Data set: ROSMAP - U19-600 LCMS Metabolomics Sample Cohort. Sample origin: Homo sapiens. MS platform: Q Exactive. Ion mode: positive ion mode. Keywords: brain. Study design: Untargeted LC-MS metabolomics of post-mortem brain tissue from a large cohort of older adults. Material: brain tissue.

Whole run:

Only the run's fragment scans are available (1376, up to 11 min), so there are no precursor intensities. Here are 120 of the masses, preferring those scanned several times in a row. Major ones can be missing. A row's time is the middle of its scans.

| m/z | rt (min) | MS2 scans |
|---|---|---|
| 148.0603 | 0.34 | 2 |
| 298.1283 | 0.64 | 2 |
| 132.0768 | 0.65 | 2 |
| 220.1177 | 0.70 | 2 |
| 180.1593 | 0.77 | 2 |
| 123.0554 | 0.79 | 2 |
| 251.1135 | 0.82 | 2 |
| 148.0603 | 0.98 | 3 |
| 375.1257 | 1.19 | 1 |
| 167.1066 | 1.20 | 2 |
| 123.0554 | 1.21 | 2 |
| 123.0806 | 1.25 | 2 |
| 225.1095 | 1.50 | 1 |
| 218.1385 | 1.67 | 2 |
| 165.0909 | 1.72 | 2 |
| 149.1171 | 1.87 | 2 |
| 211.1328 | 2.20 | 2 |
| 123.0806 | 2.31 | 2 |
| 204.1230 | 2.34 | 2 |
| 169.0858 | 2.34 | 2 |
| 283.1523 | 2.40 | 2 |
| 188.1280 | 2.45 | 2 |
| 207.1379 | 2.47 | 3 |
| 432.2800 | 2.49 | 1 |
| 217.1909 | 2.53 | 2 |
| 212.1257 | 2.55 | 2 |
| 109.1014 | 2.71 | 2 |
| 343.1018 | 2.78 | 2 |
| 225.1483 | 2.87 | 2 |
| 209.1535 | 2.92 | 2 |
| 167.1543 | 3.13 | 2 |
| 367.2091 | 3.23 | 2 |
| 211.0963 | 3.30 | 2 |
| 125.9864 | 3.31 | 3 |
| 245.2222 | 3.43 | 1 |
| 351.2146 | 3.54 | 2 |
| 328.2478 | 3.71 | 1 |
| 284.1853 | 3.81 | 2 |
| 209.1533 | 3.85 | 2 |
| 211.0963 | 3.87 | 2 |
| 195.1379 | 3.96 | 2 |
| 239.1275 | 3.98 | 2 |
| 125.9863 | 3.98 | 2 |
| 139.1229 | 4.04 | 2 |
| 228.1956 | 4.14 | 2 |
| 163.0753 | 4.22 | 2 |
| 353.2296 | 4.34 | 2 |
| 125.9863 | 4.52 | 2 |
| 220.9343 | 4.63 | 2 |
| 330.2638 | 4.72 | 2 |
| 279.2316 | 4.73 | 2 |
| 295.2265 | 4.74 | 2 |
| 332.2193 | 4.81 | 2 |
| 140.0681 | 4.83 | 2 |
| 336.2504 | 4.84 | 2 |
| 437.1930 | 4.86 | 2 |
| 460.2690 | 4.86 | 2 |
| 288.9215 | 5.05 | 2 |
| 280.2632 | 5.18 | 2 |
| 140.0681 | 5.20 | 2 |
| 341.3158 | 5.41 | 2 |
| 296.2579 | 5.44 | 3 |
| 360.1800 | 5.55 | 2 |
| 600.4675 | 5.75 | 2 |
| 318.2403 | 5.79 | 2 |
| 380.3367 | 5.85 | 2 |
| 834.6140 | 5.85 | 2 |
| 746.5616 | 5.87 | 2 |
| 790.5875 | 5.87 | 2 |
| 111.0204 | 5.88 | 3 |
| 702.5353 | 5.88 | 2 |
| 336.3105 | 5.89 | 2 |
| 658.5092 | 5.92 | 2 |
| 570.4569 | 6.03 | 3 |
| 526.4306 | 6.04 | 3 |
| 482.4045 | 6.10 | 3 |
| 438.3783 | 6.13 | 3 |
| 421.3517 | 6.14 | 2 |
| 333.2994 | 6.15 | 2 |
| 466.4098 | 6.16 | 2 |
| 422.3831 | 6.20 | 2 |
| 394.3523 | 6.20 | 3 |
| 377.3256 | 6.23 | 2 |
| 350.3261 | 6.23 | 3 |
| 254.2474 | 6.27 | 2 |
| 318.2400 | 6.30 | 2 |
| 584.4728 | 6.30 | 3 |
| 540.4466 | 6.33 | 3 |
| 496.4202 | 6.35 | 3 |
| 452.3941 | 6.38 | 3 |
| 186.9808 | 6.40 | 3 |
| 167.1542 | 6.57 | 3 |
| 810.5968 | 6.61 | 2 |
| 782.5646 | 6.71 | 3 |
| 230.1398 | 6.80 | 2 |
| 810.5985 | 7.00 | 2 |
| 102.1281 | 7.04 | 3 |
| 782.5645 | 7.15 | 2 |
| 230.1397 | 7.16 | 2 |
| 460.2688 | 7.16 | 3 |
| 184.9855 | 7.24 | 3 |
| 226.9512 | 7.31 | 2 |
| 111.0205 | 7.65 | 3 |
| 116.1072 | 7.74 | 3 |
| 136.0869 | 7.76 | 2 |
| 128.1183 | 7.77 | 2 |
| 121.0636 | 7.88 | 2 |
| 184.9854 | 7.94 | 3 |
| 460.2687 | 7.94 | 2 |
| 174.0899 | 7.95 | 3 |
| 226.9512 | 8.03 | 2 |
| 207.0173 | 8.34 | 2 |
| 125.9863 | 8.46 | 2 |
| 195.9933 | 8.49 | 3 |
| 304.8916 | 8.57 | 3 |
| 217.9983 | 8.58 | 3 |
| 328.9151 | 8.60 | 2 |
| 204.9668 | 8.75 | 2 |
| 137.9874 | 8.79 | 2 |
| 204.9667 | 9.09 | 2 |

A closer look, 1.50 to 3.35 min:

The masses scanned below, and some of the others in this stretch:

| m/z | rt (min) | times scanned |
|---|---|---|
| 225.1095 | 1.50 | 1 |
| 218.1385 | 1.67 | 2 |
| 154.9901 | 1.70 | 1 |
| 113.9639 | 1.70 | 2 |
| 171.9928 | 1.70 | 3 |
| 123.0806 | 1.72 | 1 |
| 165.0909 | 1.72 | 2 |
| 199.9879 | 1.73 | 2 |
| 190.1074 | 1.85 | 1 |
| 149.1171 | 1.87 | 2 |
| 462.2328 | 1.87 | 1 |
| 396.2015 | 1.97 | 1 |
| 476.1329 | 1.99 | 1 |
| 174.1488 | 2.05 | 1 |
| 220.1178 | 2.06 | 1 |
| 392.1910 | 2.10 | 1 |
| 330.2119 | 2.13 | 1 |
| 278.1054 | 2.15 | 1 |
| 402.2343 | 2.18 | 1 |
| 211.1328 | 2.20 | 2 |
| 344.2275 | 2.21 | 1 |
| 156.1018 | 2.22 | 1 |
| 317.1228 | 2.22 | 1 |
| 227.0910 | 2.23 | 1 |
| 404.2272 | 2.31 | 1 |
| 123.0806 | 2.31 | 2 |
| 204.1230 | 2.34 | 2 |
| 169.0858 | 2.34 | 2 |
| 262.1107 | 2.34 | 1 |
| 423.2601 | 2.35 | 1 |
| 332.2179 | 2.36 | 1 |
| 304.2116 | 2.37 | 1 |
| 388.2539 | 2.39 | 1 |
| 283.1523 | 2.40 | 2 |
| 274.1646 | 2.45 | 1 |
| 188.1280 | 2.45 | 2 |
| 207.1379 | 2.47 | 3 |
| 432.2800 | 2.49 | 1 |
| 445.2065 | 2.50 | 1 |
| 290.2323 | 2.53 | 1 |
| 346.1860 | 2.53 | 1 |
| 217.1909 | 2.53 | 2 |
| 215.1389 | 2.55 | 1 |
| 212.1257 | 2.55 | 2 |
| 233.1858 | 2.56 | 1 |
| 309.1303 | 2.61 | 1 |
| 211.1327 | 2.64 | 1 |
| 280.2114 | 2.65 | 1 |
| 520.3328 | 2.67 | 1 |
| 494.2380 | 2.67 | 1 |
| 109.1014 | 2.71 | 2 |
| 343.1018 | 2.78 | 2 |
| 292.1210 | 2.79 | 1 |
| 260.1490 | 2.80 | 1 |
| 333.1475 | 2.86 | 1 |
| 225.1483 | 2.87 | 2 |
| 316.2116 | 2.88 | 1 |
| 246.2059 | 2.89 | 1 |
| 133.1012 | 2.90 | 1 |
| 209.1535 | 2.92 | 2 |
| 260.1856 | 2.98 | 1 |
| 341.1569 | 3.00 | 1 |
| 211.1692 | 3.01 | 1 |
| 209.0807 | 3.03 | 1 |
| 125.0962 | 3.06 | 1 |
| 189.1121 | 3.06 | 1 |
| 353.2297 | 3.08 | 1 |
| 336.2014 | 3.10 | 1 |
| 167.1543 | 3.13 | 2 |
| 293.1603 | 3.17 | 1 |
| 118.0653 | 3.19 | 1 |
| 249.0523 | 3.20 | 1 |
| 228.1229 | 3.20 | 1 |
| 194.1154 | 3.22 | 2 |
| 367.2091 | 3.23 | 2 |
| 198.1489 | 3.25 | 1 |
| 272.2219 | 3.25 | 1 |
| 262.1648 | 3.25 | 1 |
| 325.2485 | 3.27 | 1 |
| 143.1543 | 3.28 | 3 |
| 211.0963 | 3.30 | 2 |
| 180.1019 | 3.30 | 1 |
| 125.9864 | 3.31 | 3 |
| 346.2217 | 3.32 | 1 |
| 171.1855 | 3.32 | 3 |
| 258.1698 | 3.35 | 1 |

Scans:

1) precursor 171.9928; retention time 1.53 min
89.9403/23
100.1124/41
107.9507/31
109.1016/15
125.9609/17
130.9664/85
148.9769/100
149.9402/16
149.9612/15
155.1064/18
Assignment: Likely inorganic or metal-containing ion.

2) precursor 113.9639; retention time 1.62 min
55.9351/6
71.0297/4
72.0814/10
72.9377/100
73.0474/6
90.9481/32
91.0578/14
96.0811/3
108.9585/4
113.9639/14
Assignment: Reads as iron adduct ion (FeC2H4NO+).

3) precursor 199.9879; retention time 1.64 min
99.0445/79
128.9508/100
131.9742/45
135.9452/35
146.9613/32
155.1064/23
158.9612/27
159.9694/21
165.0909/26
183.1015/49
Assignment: Reads as iron adduct ion (FeC5H8N2O3+).

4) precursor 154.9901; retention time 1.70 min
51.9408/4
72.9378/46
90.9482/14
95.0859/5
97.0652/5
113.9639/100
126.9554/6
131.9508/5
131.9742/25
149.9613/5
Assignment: Likely inorganic or metal-containing ion.

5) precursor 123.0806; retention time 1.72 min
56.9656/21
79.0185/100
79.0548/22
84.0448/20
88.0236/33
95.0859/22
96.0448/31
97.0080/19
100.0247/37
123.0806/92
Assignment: C8H11O+; most likely C8H10O as [M+H]+. No structure assigned.

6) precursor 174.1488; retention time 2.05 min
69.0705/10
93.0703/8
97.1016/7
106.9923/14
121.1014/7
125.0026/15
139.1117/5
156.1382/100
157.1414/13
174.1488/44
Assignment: C9H20NO2+; most likely C9H19NO2 as [M+H]+. No structure assigned.
Ranked candidates for C9H19NO2 [M+H]+: 23% 9-aminononanoic acid, NCCCCCCCCC(=O)O; 77% other
Fragment ions: 69.0705 C5H9+; 93.0703 C7H9+; 97.1016 C7H13+ (loss of C2H7NO2); 121.1014 C9H13+ (loss of 2 H2O + NH3); 139.1117 C9H15O+ (loss of H2O + NH3); 156.1382 C9H18NO+ (loss of H2O); 174.1488 C9H20NO2+ precursor

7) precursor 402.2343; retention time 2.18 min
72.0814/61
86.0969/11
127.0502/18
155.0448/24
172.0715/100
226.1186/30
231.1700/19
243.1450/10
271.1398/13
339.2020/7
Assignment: C17H32N5O6+; most likely C17H31N5O6 as [M+H]+. No structure assigned.
Ranked candidates for C17H31N5O6 [M+H]+: 9% CC(C)CC(NC(=O)C(NC(=O)C(CC(N)=O)NC(=O)CN)C(C)C)C(=O)O (in silico); 3% CCC(C)C(NC(=O)C(NC(=O)C(CC(N)=O)NC(=O)CN)C(C)C)C(=O)O (in silico); 88% other
Fragment ions: 72.0814 C4H10N+; 86.0969 C5H12N+; 127.0502 C5H7N2O2+; 155.0448 C6H7N2O3+; 172.0715 C6H10N3O3+; 226.1186 C10H16N3O3+; 231.1700 C11H23N2O3+; 243.1450 C10H19N4O3+; 271.1398 C11H19N4O4+

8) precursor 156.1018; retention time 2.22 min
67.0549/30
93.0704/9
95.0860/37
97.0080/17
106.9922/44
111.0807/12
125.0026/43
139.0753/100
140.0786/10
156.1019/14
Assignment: Composition C8H14NO2+; not identified further.
Fragment ions: 67.0549 C5H7+ (loss of C3H7NO2); 93.0704 C7H9+ (loss of CH5NO2); 95.0860 C7H11+ (loss of CH3NO2); 111.0807 C7H11O+ (loss of CH3NO); 139.0753 C8H11O2+ (loss of NH3); 156.1019 C8H14NO2+ precursor

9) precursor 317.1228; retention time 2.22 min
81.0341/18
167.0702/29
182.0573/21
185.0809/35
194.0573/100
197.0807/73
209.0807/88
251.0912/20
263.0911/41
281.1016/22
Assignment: C14H21O8+; most likely C14H20O8 as [M+H]+. No structure assigned.
Fragment ions: 81.0341 C5H5O+; 167.0702 C9H11O3+; 182.0573 C9H10O4+•; 185.0809 C9H13O4+; 194.0573 C10H10O4+•; 197.0807 C10H13O4+; 209.0807 C11H13O4+; 251.0912 C13H15O5+; 263.0911 C14H15O5+ (loss of 3 H2O); 281.1016 C14H17O6+ (loss of 2 H2O)

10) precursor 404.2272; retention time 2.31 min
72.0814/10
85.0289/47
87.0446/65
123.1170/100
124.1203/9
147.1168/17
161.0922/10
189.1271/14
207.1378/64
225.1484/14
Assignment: C19H34NO8+; most likely C19H30O8 as [M+NH4]+. No structure assigned.
Ranked candidates for C19H30O8 [M+NH4]+: 23% CC(=O)C=C(O)C1=C(C)CC(OC2OC(CO)C(O)C(O)C2O)CC1(C)C; 77% other
Fragment ions: 85.0289 C4H5O2+; 87.0446 C4H7O2+; 123.1170 C9H15+; 147.1168 C11H15+; 189.1271 C13H17O+; 207.1378 C13H19O2+; 225.1484 C13H21O3+

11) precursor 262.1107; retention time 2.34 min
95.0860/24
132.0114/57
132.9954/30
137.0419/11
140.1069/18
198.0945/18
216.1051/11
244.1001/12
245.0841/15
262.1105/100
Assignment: C11H20NO4S+; most likely C11H19NO4S as [M+H]+. No structure assigned. Likely class: Carboxylic acids and derivatives.
Ranked candidates for C11H19NO4S [M+H]+: 18% O=C(O)CCCCCCC1NC(C(=O)O)CS1 (in silico); 82% other
Fragment ions: 95.0860 C7H11+; 132.0114 C4H6NO2S+; 132.9954 C4H5O3S+; 137.0419 C8H9S+; 140.1069 C8H14NO+; 198.0945 C10H16NOS+ (loss of CH2O2 + H2O); 216.1051 C10H18NO2S+ (loss of CH2O2); 244.1001 C11H18NO3S+ (loss of H2O); 245.0841 C11H17O4S+ (loss of NH3); 262.1105 C11H20NO4S+ precursor

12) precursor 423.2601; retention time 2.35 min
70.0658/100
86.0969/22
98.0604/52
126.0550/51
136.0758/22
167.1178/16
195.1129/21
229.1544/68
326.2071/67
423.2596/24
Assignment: C21H35N4O5+; most likely C21H34N4O5 as [M+H]+. No structure assigned.
Ranked candidates for C21H34N4O5 [M+H]+: 9% CC(C)CC(NC(=O)C1CCCN1C(=O)C1CCCN1C(=O)C1CCCN1)C(=O)O (in silico); 9% CCC(C)C(NC(=O)C1CCCN1C(=O)C1CCCN1C(=O)C1CCCN1)C(=O)O (in silico); 82% other
Fragment ions: 70.0658 C4H8N+; 86.0969 C5H12N+; 98.0604 C5H8NO+; 126.0550 C6H8NO2+; 136.0758 C8H10NO+; 167.1178 C9H15N2O+; 195.1129 C10H15N2O2+; 229.1544 C11H21N2O3+; 326.2071 C16H28N3O4+ (loss of C5H7NO); 423.2596 C21H35N4O5+ precursor

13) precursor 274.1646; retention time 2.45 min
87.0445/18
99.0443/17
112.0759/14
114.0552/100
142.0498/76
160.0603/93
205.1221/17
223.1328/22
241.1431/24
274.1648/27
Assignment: C13H24NO5+; most likely C13H23NO5 as [M+H]+. No structure assigned. Likely class: Carboxylic acids and derivatives.
Ranked candidates for C13H23NO5 [M+H]+: 21% CCCCCC(=O)CC(NCCCC(=O)O)C(=O)O (in silico); 79% other
Fragment ions: 87.0445 C4H7O2+; 99.0443 C5H7O2+; 112.0759 C6H10NO+; 114.0552 C5H8NO2+; 142.0498 C6H8NO3+; 160.0603 C6H10NO4+; 274.1648 C13H24NO5+ precursor

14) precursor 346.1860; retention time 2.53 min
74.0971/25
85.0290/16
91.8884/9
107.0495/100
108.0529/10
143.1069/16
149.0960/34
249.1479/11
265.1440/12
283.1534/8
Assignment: Composition C16H28NO7+; not identified further.
Fragment ions: 85.0290 C4H5O2+; 107.0495 C7H7O+; 143.1069 C8H15O2+; 149.0960 C10H13O+; 265.1440 C15H21O4+

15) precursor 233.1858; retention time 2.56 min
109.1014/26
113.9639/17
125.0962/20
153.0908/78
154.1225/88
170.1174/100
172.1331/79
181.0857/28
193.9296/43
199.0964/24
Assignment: Composition C11H25N2O3+; not identified further. This ion alone may not settle the call.
Fragment ions: 109.1014 C8H13+; 125.0962 C8H13O+; 154.1225 C9H16NO+; 170.1174 C9H16NO2+; 172.1331 C9H18NO2+ (loss of C2H7NO)

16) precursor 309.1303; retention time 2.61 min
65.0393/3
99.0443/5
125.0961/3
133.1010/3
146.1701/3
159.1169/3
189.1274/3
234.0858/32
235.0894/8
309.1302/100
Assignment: C14H22NaO6+; most likely C14H22O6 as [M+Na]+. No structure assigned.
Ranked candidates for C14H22O6 [M+Na]+: 50% COc1cc(CCCO)cc(OC)c1OC(CO)CO; 50% other
Fragment ions: 65.0393 C5H5+; 99.0443 C5H7O2+; 125.0961 C8H13O+; 133.1010 C10H13+; 159.1169 C12H15+; 189.1274 C13H17O+; 234.0858 C11H15NaO4+•; 309.1302 C14H22NaO6+ precursor

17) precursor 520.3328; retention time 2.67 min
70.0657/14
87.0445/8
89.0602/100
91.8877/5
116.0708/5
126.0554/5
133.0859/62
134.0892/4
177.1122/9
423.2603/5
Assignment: Composition C22H50NO12+; not identified further.
Fragment ions: 87.0445 C4H7O2+; 89.0602 C4H9O2+; 133.0859 C6H13O3+; 177.1122 C8H17O4+; 423.2603 C20H39O9+

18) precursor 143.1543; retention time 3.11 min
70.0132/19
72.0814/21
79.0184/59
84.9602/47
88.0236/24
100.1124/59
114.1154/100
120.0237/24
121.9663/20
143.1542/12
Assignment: C8H19N2+; most likely C8H18N2 as [M+H]+. No structure assigned.

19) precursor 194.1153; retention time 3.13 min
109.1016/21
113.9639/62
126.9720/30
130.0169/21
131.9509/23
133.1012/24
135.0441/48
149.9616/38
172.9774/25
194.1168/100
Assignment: Likely inorganic or metal-containing ion. A better scan would help confirm this.

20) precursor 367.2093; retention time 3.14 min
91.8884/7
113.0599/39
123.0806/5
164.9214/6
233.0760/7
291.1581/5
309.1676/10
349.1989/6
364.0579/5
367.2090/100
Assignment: Best ion formula, uncertain: C18H32NaO6+. A better scan would help confirm this.
Fragment ions: 113.0599 C6H9O2+; 123.0806 C8H11O+; 291.1581 C15H24NaO4+ (loss of C3H8O2); 309.1676 C15H26NaO5+ (loss of C3H6O); 349.1989 C18H30NaO5+ (loss of H2O); 367.2090 C18H32NaO6+ precursor

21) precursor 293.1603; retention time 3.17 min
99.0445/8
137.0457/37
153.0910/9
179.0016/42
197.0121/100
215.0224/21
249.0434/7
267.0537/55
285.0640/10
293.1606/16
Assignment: Best ion formula, uncertain: C14H21N4O3+. This spectrum alone may not be enough to confirm it. Some main peaks are unassigned, so the spectrum may be mixed.

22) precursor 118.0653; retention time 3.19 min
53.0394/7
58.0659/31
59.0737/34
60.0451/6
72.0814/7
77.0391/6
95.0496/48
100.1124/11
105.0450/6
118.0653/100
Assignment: Composition C8H8N+; not identified further.

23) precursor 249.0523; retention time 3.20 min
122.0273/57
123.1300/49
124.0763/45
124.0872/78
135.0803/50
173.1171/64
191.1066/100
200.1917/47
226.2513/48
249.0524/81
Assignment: Composition C14H10NaO3+; not identified further. A better scan would help confirm this. Some main peaks are unassigned, so the spectrum may be mixed.

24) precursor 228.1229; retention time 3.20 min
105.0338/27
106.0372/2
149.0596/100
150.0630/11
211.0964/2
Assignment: [M+NH4]+ of C11H14O4, probably 2-(2-Hydroxyethoxy)ethyl benzoate, O=C(OCCOCCO)c1ccccc1.
Ranked candidates for C11H14O4 [M+NH4]+: 82% 2-(2-Hydroxyethoxy)ethyl benzoate, O=C(OCCOCCO)c1ccccc1; 18% other
Fragment ions: 105.0338 C7H5O+ benzoyl; 149.0596 C9H9O2+

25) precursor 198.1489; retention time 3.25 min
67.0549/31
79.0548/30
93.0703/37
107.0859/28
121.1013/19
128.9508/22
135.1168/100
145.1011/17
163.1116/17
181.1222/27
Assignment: Best ion formula, uncertain: C11H20NO2+.
Fragment ions: 67.0549 C5H7+; 79.0548 C6H7+; 93.0703 C7H9+; 107.0859 C8H11+ (loss of C3H9NO2); 121.1013 C9H13+ (loss of C2H7NO2); 135.1168 C10H15+ (loss of CH5NO2); 145.1011 C11H13+ (loss of 2 H2O + NH3); 163.1116 C11H15O+ (loss of H2O + NH3); 181.1222 C11H17O2+ (loss of NH3)

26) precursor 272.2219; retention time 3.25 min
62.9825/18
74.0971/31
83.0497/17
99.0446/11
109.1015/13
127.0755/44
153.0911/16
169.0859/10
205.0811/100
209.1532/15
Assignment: Best ion formula, uncertain: C15H30NO3+. Some main peaks are unassigned, so the spectrum may be mixed.

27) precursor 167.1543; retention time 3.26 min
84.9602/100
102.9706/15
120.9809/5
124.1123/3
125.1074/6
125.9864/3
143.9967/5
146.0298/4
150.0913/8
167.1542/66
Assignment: Best ion formula, uncertain: C10H19N2+. This spectrum alone may not be enough to confirm it. Some main peaks are unassigned, so the spectrum may be mixed.

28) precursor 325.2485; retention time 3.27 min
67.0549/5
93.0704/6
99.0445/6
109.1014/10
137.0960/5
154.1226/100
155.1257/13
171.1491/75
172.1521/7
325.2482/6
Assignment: C18H33N2O3+; most likely C18H32N2O3 as [M+H]+. No structure assigned.
Fragment ions: 67.0549 C5H7+; 93.0704 C7H9+; 99.0445 C5H7O2+; 109.1014 C8H13+; 137.0960 C9H13O+; 154.1226 C9H16NO+; 171.1491 C9H19N2O+; 325.2482 C18H33N2O3+ precursor

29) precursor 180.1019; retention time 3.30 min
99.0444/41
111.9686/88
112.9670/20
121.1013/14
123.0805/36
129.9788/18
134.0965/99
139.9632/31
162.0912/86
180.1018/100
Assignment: Best ion formula, uncertain: C10H14NO2+. A better scan would help confirm this.
Fragment ions: 99.0444 C5H7O2+ (loss of C5H7N); 121.1013 C9H13+ (loss of CHNO2); 123.0805 C8H11O+ (loss of C2H3NO); 134.0965 C9H12N+ (loss of CH2O2); 162.0912 C10H12NO+ (loss of H2O); 180.1018 C10H14NO2+ precursor

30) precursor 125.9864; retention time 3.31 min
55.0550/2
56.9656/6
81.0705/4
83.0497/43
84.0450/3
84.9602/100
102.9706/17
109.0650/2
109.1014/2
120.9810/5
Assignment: Likely inorganic or metal-containing ion. A better scan would help confirm this.

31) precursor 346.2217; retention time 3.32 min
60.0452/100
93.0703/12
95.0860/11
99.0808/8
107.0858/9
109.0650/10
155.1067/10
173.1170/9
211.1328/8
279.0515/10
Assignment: C17H32NO6+; most likely C17H31NO6 as [M+H]+. No structure assigned. A better scan would help confirm this.
Ranked candidates: 23% O=C(O)CCCCCCCCCCCCC(=O)NC(CO)C(=O)O as [M+H]+; 3% Cyclohexane-1,2-dicarboxylic mono carboxyisooctyl ester, CC(CCCOC(=O)C1CCCCC1C(=O)O)CCCC(=O)O as [M+NH4]+; 74% other
Fragment ions: 60.0452 C2H6NO+; 93.0703 C7H9+; 95.0860 C7H11+; 99.0808 C6H11O+; 107.0858 C8H11+; 109.0650 C7H9O+; 155.1067 C9H15O2+; 173.1170 C9H17O3+; 211.1328 C12H19O3+

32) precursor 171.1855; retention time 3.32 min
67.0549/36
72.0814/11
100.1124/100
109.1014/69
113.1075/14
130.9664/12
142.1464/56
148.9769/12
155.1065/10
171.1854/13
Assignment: C10H23N2+; most likely C10H22N2 as [M+H]+. No structure assigned.
Fragment ions: 67.0549 C5H7+; 72.0814 C4H10N+ (loss of C6H13N); 100.1124 C6H14N+ (loss of C4H9N); 113.1075 C6H13N2+ (loss of C4H10); 171.1854 C10H23N2+ precursor

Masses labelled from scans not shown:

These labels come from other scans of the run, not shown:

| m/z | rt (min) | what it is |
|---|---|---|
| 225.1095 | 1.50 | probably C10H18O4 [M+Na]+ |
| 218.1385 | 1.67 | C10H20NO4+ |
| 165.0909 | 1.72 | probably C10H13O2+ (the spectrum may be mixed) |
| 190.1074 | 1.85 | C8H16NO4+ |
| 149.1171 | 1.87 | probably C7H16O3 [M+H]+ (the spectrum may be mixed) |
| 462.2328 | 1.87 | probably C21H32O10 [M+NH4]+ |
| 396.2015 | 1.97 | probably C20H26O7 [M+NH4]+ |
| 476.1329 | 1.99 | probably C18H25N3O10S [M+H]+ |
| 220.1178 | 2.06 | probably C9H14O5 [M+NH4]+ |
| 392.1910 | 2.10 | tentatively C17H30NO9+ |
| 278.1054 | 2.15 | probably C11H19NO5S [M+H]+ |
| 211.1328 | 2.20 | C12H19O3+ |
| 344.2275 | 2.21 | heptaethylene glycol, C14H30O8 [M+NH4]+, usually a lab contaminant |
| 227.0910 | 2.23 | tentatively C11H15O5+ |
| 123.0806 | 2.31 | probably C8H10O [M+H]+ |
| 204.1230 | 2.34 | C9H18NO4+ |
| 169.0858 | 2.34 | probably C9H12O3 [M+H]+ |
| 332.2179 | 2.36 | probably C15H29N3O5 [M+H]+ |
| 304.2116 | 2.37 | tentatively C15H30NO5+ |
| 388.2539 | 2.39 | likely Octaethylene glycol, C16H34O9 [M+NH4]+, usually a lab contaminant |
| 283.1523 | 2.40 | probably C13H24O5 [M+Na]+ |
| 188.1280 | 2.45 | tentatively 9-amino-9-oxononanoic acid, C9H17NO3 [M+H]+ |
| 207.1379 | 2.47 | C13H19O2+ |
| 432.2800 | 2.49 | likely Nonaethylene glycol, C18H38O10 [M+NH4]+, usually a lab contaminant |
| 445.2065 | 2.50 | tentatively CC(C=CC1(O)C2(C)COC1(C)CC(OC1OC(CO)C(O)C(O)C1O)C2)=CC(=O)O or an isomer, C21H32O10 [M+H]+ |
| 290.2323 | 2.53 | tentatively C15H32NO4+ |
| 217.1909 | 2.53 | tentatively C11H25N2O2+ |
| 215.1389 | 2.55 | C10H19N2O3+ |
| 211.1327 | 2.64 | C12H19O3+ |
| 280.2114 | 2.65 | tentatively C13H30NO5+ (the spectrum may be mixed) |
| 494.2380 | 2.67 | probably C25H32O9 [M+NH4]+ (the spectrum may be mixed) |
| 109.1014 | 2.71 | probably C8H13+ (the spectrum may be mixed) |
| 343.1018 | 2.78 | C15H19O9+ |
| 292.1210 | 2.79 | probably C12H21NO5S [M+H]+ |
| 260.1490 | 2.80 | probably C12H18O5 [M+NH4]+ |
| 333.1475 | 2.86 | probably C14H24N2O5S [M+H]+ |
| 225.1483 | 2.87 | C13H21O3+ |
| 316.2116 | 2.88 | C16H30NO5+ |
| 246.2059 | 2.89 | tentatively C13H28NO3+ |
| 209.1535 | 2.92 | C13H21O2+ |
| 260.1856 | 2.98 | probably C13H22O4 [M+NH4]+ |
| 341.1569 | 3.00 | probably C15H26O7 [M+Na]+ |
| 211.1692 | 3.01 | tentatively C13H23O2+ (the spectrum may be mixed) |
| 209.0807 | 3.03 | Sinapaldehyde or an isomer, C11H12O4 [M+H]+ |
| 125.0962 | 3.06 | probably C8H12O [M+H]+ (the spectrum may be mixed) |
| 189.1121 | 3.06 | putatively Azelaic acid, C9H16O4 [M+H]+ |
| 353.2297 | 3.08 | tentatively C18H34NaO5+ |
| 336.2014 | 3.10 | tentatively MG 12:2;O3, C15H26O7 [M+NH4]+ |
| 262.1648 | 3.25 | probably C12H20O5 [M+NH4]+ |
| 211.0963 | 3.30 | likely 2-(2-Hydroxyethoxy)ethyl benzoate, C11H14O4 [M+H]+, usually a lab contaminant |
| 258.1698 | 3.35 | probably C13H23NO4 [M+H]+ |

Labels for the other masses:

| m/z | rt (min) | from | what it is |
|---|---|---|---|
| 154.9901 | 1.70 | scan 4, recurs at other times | probably an inorganic or metal-containing ion (perhaps background, or a peak's tail) |
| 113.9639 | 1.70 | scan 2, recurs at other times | probably an iron adduct ion (perhaps background, or a peak's tail) |
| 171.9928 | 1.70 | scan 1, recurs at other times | probably an inorganic or metal-containing ion (perhaps background, or a peak's tail) |
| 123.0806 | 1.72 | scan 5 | probably C8H10O [M+H]+ |
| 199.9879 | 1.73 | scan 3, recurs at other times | probably an iron adduct ion (perhaps background, or a peak's tail) |
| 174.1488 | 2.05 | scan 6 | probably C9H19NO2 [M+H]+ |
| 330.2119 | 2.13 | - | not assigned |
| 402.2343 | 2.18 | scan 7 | probably C17H31N5O6 [M+H]+ |
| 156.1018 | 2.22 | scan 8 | C8H14NO2+ |
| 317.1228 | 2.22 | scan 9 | probably C14H20O8 [M+H]+ |
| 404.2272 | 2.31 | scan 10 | probably C19H30O8 [M+NH4]+ |
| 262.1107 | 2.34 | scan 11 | probably C11H19NO4S [M+H]+ |
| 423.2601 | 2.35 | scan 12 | probably C21H34N4O5 [M+H]+ |
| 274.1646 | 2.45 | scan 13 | probably C13H23NO5 [M+H]+ |
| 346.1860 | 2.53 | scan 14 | C16H28NO7+ |
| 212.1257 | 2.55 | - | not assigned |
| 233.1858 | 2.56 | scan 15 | probably C11H25N2O3+ |
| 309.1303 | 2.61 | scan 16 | probably C14H22O6 [M+Na]+ |
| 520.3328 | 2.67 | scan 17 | C22H50NO12+ |
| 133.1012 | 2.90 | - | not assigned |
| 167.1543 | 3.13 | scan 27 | tentatively C10H19N2+ (the spectrum may be mixed) |
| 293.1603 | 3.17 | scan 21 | tentatively C14H21N4O3+ (the spectrum may be mixed) |
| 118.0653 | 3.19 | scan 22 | probably C8H8N+ |
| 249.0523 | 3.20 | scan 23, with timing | probably C14H10NaO3+ (the spectrum may be mixed), though it may just be [M+K]+ of the molecule that gives 228.1229 (likely 2-(2-Hydroxyethoxy)ethyl benzoate), usually a lab contaminant |
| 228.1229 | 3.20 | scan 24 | likely 2-(2-Hydroxyethoxy)ethyl benzoate, C11H14O4 [M+NH4]+, usually a lab contaminant |
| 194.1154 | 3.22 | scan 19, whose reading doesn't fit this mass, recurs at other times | not assigned (perhaps background, or a peak's tail) |
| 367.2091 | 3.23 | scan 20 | tentatively C18H32NaO6+ |
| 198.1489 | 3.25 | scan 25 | tentatively C11H20NO2+ |
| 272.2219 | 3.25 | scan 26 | tentatively C15H30NO3+ (the spectrum may be mixed) |
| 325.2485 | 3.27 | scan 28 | probably C18H32N2O3 [M+H]+ |
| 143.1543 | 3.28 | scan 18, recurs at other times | probably C8H18N2 [M+H]+ (perhaps background, or a peak's tail) |
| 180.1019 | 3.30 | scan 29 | tentatively C10H14NO2+ |
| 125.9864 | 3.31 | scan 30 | probably an inorganic or metal-containing ion |
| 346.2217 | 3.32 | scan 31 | probably C17H31NO6 [M+H]+ |
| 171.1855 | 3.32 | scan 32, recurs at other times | probably C10H22N2 [M+H]+ (perhaps background, or a peak's tail) |